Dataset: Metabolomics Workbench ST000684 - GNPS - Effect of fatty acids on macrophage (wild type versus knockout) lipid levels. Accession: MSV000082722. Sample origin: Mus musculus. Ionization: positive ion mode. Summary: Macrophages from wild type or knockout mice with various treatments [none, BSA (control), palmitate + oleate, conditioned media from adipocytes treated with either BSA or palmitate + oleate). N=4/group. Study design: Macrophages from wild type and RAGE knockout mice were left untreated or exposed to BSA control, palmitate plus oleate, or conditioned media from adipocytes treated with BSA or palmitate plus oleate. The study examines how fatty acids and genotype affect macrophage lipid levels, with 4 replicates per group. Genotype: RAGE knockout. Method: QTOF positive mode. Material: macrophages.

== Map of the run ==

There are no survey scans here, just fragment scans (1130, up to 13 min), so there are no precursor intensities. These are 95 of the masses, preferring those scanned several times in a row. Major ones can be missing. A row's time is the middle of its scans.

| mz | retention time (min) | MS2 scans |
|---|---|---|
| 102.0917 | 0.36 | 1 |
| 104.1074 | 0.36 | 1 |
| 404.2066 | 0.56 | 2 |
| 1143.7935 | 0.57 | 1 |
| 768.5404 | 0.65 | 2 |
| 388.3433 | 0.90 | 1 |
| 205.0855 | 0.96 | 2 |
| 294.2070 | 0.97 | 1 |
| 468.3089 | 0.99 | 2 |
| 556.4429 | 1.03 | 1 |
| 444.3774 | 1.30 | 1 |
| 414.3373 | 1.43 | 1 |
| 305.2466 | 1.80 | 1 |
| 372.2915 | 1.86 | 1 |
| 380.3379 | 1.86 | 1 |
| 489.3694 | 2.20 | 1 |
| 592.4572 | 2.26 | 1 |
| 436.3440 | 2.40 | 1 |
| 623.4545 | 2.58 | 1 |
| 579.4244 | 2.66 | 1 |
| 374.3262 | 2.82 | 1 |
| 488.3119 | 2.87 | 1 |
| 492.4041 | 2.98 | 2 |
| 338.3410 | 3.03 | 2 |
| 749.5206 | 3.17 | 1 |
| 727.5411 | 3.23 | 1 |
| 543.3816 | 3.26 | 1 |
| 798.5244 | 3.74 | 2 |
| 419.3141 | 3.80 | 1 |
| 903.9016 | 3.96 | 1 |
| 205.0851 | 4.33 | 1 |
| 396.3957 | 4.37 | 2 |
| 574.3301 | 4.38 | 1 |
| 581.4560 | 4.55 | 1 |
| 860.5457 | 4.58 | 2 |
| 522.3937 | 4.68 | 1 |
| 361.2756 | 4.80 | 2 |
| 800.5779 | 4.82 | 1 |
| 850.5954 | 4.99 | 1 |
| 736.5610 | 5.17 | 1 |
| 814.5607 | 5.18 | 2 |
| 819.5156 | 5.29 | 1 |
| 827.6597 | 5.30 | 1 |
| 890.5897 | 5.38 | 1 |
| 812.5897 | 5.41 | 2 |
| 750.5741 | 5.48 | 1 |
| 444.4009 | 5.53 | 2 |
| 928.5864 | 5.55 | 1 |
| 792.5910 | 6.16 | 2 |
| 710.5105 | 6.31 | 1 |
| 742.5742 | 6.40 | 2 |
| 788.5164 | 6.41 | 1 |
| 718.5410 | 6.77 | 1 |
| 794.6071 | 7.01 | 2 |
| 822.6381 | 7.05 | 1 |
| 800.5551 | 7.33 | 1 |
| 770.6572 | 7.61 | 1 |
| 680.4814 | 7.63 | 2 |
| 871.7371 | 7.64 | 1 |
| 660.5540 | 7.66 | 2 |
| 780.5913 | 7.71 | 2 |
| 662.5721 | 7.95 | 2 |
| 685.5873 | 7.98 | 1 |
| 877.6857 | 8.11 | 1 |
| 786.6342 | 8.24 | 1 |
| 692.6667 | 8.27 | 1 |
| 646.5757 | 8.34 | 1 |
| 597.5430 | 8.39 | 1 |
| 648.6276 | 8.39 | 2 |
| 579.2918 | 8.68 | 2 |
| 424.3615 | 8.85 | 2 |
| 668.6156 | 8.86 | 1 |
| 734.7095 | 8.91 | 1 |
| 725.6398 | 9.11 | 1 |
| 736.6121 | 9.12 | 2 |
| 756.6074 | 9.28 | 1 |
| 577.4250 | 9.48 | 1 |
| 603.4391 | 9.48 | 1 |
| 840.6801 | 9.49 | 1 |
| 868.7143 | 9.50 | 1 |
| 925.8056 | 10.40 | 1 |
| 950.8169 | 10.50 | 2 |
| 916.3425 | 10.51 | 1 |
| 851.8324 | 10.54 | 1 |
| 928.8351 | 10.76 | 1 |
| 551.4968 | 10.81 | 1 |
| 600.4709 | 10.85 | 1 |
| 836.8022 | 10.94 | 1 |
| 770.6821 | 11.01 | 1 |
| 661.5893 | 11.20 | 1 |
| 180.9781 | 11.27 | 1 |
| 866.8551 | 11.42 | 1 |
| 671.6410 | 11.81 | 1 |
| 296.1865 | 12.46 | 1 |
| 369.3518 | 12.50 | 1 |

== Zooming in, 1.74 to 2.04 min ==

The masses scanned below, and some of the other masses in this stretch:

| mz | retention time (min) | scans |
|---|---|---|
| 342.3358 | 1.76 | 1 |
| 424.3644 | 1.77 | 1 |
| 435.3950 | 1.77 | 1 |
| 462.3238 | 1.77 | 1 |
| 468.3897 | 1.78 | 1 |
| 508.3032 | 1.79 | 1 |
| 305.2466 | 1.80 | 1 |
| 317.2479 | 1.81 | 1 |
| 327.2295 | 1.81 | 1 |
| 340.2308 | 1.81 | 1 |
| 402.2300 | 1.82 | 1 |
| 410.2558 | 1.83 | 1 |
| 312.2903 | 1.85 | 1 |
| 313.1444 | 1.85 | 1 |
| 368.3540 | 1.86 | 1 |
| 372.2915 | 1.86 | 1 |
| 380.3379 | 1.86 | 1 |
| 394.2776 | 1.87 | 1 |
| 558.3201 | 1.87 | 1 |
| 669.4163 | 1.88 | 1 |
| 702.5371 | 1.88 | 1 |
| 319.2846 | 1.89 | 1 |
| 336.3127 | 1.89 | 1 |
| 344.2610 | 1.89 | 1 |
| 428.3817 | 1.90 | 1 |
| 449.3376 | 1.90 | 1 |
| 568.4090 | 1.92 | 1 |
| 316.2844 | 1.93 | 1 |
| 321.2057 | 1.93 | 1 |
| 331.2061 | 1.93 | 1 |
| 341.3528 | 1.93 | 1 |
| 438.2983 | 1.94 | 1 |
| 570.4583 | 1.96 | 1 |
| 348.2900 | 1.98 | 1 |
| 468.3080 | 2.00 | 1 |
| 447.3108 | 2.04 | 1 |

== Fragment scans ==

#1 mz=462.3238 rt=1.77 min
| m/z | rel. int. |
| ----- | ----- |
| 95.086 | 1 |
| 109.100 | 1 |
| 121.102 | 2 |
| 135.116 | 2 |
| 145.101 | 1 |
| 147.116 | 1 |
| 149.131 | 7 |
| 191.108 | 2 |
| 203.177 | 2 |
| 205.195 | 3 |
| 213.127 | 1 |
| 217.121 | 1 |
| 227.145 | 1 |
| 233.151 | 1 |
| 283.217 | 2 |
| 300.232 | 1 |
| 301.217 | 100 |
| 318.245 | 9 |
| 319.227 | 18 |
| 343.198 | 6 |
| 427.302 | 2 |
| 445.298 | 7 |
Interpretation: Ion formula C27H44NO5+; adduct and structure open.

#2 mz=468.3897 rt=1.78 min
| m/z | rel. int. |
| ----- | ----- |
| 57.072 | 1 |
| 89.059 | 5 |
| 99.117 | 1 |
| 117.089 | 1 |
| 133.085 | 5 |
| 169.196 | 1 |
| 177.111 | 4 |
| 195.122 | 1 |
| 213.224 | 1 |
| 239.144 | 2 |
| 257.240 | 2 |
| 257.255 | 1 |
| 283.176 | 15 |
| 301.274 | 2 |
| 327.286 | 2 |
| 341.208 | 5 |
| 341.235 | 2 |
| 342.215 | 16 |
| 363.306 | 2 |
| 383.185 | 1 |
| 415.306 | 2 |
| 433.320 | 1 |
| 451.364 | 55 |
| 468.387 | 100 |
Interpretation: C24H54NO7+; most likely C24H50O7 as [M+NH4]+. No structure assigned. Class: Organooxygen compounds.
Candidates for C24H50O7 [M+NH4]+, with the chance of each:
- Hexaethylene glycol monododecyl ether, CCCCCCCCCCCCOCCOCCOCCOCCOCCOCCO, p=0.33
- CCCCCCCCCCC(C)OCCOCCOCCOCCOCCOCCO (in silico), p=0.04
- CCCCCCCC(CCCC)OCCOCCOCCOCCOCCOCCO, p=0.03
- not listed, p=0.60

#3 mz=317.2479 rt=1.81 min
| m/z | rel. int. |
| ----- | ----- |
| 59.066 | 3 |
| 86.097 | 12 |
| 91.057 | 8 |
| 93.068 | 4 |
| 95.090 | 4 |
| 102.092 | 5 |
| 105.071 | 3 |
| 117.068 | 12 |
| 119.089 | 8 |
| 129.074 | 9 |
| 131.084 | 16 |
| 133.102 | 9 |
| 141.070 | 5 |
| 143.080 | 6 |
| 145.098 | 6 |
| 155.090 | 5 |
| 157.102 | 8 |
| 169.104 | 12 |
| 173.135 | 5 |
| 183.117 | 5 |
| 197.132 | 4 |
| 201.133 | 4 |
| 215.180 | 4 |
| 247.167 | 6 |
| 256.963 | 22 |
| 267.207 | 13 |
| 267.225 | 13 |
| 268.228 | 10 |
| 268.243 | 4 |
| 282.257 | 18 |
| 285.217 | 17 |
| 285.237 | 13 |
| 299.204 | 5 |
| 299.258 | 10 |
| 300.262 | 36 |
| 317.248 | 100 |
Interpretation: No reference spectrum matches. No confident formula. Fragments with one fitting formula: 157.102 C12H13+, 133.102 C10H13+, 86.097 C5H12N+. Often a marker: 86.097 (leucine or isoleucine immonium); isomers are possible.

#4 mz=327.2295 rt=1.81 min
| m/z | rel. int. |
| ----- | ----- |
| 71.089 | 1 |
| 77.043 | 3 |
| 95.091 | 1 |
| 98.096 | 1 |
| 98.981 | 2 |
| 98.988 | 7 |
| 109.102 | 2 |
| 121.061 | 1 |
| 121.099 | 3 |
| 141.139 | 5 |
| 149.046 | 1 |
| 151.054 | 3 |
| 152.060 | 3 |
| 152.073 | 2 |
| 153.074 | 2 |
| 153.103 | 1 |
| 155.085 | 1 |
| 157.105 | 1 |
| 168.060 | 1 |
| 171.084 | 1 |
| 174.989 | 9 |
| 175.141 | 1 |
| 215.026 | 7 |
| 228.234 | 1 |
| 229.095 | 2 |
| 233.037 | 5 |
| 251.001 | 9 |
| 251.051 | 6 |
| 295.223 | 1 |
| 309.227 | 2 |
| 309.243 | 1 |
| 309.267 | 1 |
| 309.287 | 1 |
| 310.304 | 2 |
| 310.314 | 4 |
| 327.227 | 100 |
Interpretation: Ion formula C20H32NaO2+; adduct and structure open. This ion alone may not settle the call.

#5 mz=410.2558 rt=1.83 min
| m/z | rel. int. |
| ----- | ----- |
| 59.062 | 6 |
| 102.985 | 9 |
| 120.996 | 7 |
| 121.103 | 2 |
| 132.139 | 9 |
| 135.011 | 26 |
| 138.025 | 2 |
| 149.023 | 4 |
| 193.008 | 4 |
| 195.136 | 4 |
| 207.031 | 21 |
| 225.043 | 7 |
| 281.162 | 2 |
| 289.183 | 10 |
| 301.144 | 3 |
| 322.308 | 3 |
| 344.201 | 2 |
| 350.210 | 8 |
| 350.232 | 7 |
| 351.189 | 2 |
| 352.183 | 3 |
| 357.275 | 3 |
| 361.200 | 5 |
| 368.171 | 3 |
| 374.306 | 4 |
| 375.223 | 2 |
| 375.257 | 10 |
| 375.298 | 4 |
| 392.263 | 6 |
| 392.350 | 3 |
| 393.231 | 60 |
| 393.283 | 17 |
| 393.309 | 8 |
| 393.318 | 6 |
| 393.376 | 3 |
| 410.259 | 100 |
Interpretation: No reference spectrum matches. No confident formula. Precursor loses NH3 to 393.231. Fragments with one fitting formula: 132.139 C7H18NO+.

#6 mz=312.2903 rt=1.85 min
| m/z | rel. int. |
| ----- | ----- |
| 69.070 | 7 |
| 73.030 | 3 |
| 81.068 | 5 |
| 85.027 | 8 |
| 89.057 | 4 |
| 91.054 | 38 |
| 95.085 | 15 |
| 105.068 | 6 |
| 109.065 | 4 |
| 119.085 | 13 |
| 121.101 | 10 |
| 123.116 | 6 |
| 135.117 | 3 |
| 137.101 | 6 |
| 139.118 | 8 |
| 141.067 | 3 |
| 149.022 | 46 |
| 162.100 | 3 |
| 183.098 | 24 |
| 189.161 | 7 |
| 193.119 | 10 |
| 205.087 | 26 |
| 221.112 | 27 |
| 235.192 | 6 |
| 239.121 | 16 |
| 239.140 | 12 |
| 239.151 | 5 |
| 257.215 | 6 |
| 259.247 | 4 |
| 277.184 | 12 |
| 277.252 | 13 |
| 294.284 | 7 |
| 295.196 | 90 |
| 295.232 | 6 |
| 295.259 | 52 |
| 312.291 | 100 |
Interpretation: Ion formula probably C19H38NO2+.

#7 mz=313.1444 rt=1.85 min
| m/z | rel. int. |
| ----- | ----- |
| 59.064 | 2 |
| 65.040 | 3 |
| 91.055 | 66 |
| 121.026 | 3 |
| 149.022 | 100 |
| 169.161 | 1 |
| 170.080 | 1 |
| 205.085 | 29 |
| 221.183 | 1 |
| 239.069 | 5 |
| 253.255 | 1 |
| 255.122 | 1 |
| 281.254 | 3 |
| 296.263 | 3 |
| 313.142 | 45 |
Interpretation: Ion formula probably C19H21O4+. Possibly formed in the source.

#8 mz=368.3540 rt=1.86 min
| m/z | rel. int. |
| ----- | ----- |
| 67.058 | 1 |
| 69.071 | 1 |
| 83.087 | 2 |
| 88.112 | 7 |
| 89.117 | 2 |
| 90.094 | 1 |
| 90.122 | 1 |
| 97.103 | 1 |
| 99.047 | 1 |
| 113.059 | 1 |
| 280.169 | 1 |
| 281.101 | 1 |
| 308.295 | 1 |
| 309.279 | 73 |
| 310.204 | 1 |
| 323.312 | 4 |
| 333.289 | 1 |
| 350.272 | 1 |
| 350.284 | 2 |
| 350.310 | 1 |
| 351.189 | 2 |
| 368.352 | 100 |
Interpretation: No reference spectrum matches. Ranked ion formulas (unconfirmed): C23H46NO2+ 0.72. If right, neutral C23H45NO2, [M+H]+. Precursor loses C3H9N to 309.279. Fragments with one fitting formula: 88.112 C5H14N+.

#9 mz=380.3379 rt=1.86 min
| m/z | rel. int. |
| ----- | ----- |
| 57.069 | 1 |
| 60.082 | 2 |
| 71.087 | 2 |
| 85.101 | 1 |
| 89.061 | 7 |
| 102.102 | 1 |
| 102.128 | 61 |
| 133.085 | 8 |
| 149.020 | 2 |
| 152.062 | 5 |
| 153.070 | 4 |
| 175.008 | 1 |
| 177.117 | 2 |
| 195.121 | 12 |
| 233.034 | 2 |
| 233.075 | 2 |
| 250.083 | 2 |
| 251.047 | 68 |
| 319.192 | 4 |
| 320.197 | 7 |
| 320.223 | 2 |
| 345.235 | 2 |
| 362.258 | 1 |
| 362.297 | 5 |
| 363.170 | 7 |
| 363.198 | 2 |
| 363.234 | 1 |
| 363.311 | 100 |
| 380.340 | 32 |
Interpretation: Ion formula C20H46NO5+; adduct and structure open. Class: Organooxygen compounds.

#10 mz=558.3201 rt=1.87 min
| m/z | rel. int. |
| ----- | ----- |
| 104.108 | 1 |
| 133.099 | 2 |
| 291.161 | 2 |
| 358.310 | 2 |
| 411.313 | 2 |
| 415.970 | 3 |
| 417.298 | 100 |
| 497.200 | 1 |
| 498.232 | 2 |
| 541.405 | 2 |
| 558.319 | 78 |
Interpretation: Ion formula C28H49NO8P+; adduct and structure open. Class: Glycerophospholipids.

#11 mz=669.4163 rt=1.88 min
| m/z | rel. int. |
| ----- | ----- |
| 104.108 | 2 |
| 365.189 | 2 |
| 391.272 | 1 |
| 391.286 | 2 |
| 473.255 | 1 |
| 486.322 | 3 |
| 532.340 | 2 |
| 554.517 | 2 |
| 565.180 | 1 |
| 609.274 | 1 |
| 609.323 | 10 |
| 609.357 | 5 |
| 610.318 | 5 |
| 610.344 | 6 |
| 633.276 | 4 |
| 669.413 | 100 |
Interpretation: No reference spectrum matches. No confident formula. Precursor loses C3H9N to 610.344. Fragments with one fitting formula: 104.108 C5H14NO+. Often a marker: 104.108 (choline); isomers are possible.

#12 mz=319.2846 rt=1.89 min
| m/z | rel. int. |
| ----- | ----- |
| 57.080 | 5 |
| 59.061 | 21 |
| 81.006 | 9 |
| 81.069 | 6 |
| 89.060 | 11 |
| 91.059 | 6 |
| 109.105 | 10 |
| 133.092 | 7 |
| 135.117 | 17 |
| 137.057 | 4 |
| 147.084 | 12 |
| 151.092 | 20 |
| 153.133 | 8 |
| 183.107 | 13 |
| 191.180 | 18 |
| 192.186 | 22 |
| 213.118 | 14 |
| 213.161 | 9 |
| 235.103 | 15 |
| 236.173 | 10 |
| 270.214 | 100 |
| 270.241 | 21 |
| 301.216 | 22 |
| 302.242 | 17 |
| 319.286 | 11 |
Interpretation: Ion formula probably C18H39O4+. This ion alone may not settle the call.

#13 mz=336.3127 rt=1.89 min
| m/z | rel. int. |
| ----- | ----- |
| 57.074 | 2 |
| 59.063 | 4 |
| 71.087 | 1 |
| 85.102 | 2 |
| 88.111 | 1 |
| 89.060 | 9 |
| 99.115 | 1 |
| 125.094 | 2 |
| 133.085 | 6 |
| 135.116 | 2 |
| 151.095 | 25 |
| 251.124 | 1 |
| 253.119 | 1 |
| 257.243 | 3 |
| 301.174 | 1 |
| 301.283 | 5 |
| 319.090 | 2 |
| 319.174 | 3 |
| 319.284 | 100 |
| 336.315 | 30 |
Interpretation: Tentatively Triethylene Glycol Monododecyl Ether, CCCCCCCCCCCCOCCOCCOCCO or a related isomer (C18H38O4, [M+NH4]+). A better scan would help confirm this.

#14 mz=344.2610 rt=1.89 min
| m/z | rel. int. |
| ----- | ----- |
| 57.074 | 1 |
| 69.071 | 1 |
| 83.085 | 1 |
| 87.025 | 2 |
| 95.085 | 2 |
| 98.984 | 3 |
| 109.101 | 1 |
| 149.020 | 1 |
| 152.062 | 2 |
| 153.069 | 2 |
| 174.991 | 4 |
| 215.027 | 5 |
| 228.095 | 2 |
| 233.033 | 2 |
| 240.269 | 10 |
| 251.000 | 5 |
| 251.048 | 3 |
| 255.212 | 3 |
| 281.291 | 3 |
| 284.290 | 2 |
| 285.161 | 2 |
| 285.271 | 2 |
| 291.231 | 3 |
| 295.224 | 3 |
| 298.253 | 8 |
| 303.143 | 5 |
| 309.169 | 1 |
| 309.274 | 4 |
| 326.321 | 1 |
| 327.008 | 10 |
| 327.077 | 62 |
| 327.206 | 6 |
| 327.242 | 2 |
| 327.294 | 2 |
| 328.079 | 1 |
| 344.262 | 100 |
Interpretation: Ion formula probably C19H38NO2S+.

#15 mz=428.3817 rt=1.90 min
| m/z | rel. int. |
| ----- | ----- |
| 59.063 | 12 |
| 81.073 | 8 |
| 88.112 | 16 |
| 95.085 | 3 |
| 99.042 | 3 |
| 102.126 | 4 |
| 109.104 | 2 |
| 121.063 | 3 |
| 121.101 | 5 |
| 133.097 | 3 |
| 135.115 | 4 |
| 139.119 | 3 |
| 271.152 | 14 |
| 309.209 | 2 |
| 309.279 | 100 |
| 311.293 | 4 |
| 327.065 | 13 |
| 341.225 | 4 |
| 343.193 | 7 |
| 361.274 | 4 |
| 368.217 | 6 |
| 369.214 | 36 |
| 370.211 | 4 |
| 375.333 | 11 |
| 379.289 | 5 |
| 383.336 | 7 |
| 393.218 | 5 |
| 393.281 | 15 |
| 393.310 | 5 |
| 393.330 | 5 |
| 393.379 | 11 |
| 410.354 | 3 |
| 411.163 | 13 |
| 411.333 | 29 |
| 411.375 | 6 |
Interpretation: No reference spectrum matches. No confident formula. Fragments with one fitting formula: 121.101 C9H13+, 88.112 C5H14N+.

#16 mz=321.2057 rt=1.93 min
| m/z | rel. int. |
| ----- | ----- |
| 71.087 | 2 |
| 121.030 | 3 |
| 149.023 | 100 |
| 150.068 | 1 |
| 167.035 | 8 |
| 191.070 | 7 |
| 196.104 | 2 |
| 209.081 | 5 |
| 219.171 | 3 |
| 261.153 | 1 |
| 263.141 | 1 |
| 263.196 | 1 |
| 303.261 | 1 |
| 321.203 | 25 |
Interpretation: C19H29O4+; most likely C19H28O4 as [M+H]+. No structure assigned.
Candidates for C19H28O4 [M+H]+, with the chance of each:
- CCCCCCC(C)OC(=O)c1ccccc1C(=O)OCCC (in silico), p=0.14
- Phthalic acid, octyl propyl ester, CCCCCCCCOC(=O)c1ccccc1C(=O)OCCC, p=0.09
- 2-undecoxycarbonylbenzoic acid, CCCCCCCCCCCOC(=O)c1ccccc1C(=O)O, p=0.06
- 2-O-(2-ethylhexyl) 1-O-propyl benzene-1,2-dicarboxylate, CCCCC(CC)COC(=O)c1ccccc1C(=O)OCCC, p=0.03
- CCCCCC(CC)OC(=O)c1ccccc1C(=O)OCCC (in silico), p=0.03
- not listed, p=0.65

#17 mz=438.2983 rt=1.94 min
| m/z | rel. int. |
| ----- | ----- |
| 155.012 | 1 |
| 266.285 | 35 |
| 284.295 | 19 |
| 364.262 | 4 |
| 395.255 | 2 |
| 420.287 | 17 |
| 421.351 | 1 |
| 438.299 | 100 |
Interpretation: [M+H]+ of LPE O-16:1, C21H44NO6P; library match, given at the level the spectrum supports. (ether lysophosphatidylethanolamine)

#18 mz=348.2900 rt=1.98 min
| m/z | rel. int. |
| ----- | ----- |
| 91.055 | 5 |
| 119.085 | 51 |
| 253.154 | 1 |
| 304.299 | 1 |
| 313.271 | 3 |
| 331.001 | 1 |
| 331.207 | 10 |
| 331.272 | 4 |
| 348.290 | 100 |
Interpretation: Ion formula C22H38NO2+; adduct and structure open.

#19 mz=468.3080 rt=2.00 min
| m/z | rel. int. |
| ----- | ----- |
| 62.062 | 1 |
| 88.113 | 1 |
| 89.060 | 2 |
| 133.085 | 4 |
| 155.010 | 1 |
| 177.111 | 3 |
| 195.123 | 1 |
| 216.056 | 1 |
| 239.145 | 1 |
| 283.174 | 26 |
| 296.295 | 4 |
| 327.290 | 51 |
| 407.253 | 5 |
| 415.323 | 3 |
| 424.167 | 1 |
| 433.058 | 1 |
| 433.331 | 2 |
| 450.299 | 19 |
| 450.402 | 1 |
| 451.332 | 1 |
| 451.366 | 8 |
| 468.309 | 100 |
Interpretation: Level 3: LPE 17:0 | C22H46NO7P | [M+H]+.

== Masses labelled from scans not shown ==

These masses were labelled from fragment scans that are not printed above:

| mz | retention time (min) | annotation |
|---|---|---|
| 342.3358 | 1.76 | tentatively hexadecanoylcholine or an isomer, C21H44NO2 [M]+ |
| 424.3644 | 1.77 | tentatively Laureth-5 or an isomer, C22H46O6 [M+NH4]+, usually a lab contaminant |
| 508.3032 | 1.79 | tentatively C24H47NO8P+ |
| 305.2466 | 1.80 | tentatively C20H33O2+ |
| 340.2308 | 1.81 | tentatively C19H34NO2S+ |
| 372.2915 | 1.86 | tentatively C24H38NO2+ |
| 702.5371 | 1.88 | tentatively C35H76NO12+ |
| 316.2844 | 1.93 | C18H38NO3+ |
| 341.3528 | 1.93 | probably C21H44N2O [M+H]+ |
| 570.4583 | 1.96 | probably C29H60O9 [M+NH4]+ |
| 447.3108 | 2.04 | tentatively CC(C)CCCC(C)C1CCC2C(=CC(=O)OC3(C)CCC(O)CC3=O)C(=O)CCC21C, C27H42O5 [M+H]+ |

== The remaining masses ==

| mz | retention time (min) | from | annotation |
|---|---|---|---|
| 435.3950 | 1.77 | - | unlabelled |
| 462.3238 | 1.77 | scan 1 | C27H44NO5+ |
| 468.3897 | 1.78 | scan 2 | probably C24H50O7 [M+NH4]+, in a PEG-type series, so probably a contaminant |
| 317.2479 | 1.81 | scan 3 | unlabelled |
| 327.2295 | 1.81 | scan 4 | probably C20H32NaO2+ |
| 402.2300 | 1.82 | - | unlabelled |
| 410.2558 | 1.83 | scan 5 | unlabelled |
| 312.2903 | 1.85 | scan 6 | tentatively C19H38NO2+ |
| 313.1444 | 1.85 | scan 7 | tentatively C19H21O4+ |
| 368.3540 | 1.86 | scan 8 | unlabelled |
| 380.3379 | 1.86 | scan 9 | C20H46NO5+, in a PEG-type series, so probably a contaminant |
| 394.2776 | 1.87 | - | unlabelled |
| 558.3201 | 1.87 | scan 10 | C28H49NO8P+ |
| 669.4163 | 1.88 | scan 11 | unlabelled |
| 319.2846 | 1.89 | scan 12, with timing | probably [M+H]+ of the molecule that gives 336.3127 (tentatively Triethylene Glycol Monododecyl Ether or an isomer), usually a lab contaminant |
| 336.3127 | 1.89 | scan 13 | tentatively Triethylene Glycol Monododecyl Ether or an isomer, C18H38O4 [M+NH4]+, usually a lab contaminant |
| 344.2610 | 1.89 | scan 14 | tentatively C19H38NO2S+ |
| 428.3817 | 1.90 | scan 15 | unlabelled |
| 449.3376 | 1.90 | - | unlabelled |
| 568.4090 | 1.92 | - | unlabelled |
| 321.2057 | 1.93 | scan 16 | probably C19H28O4 [M+H]+ |
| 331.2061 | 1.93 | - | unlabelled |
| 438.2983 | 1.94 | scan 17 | putatively LPE O-16:1, C21H44NO6P [M+H]+ |
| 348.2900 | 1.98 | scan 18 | C22H38NO2+ |
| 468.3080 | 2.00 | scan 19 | LPE 17:0, C22H46NO7P [M+H]+ |

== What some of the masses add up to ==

- At 1.89 min, 2 masses probably come from one molecule, tentatively Triethylene Glycol Monododecyl Ether or an isomer (C18H38O4), usually a lab contaminant: 336.3127 [M+NH4]+ and 319.2846 [M+H]+.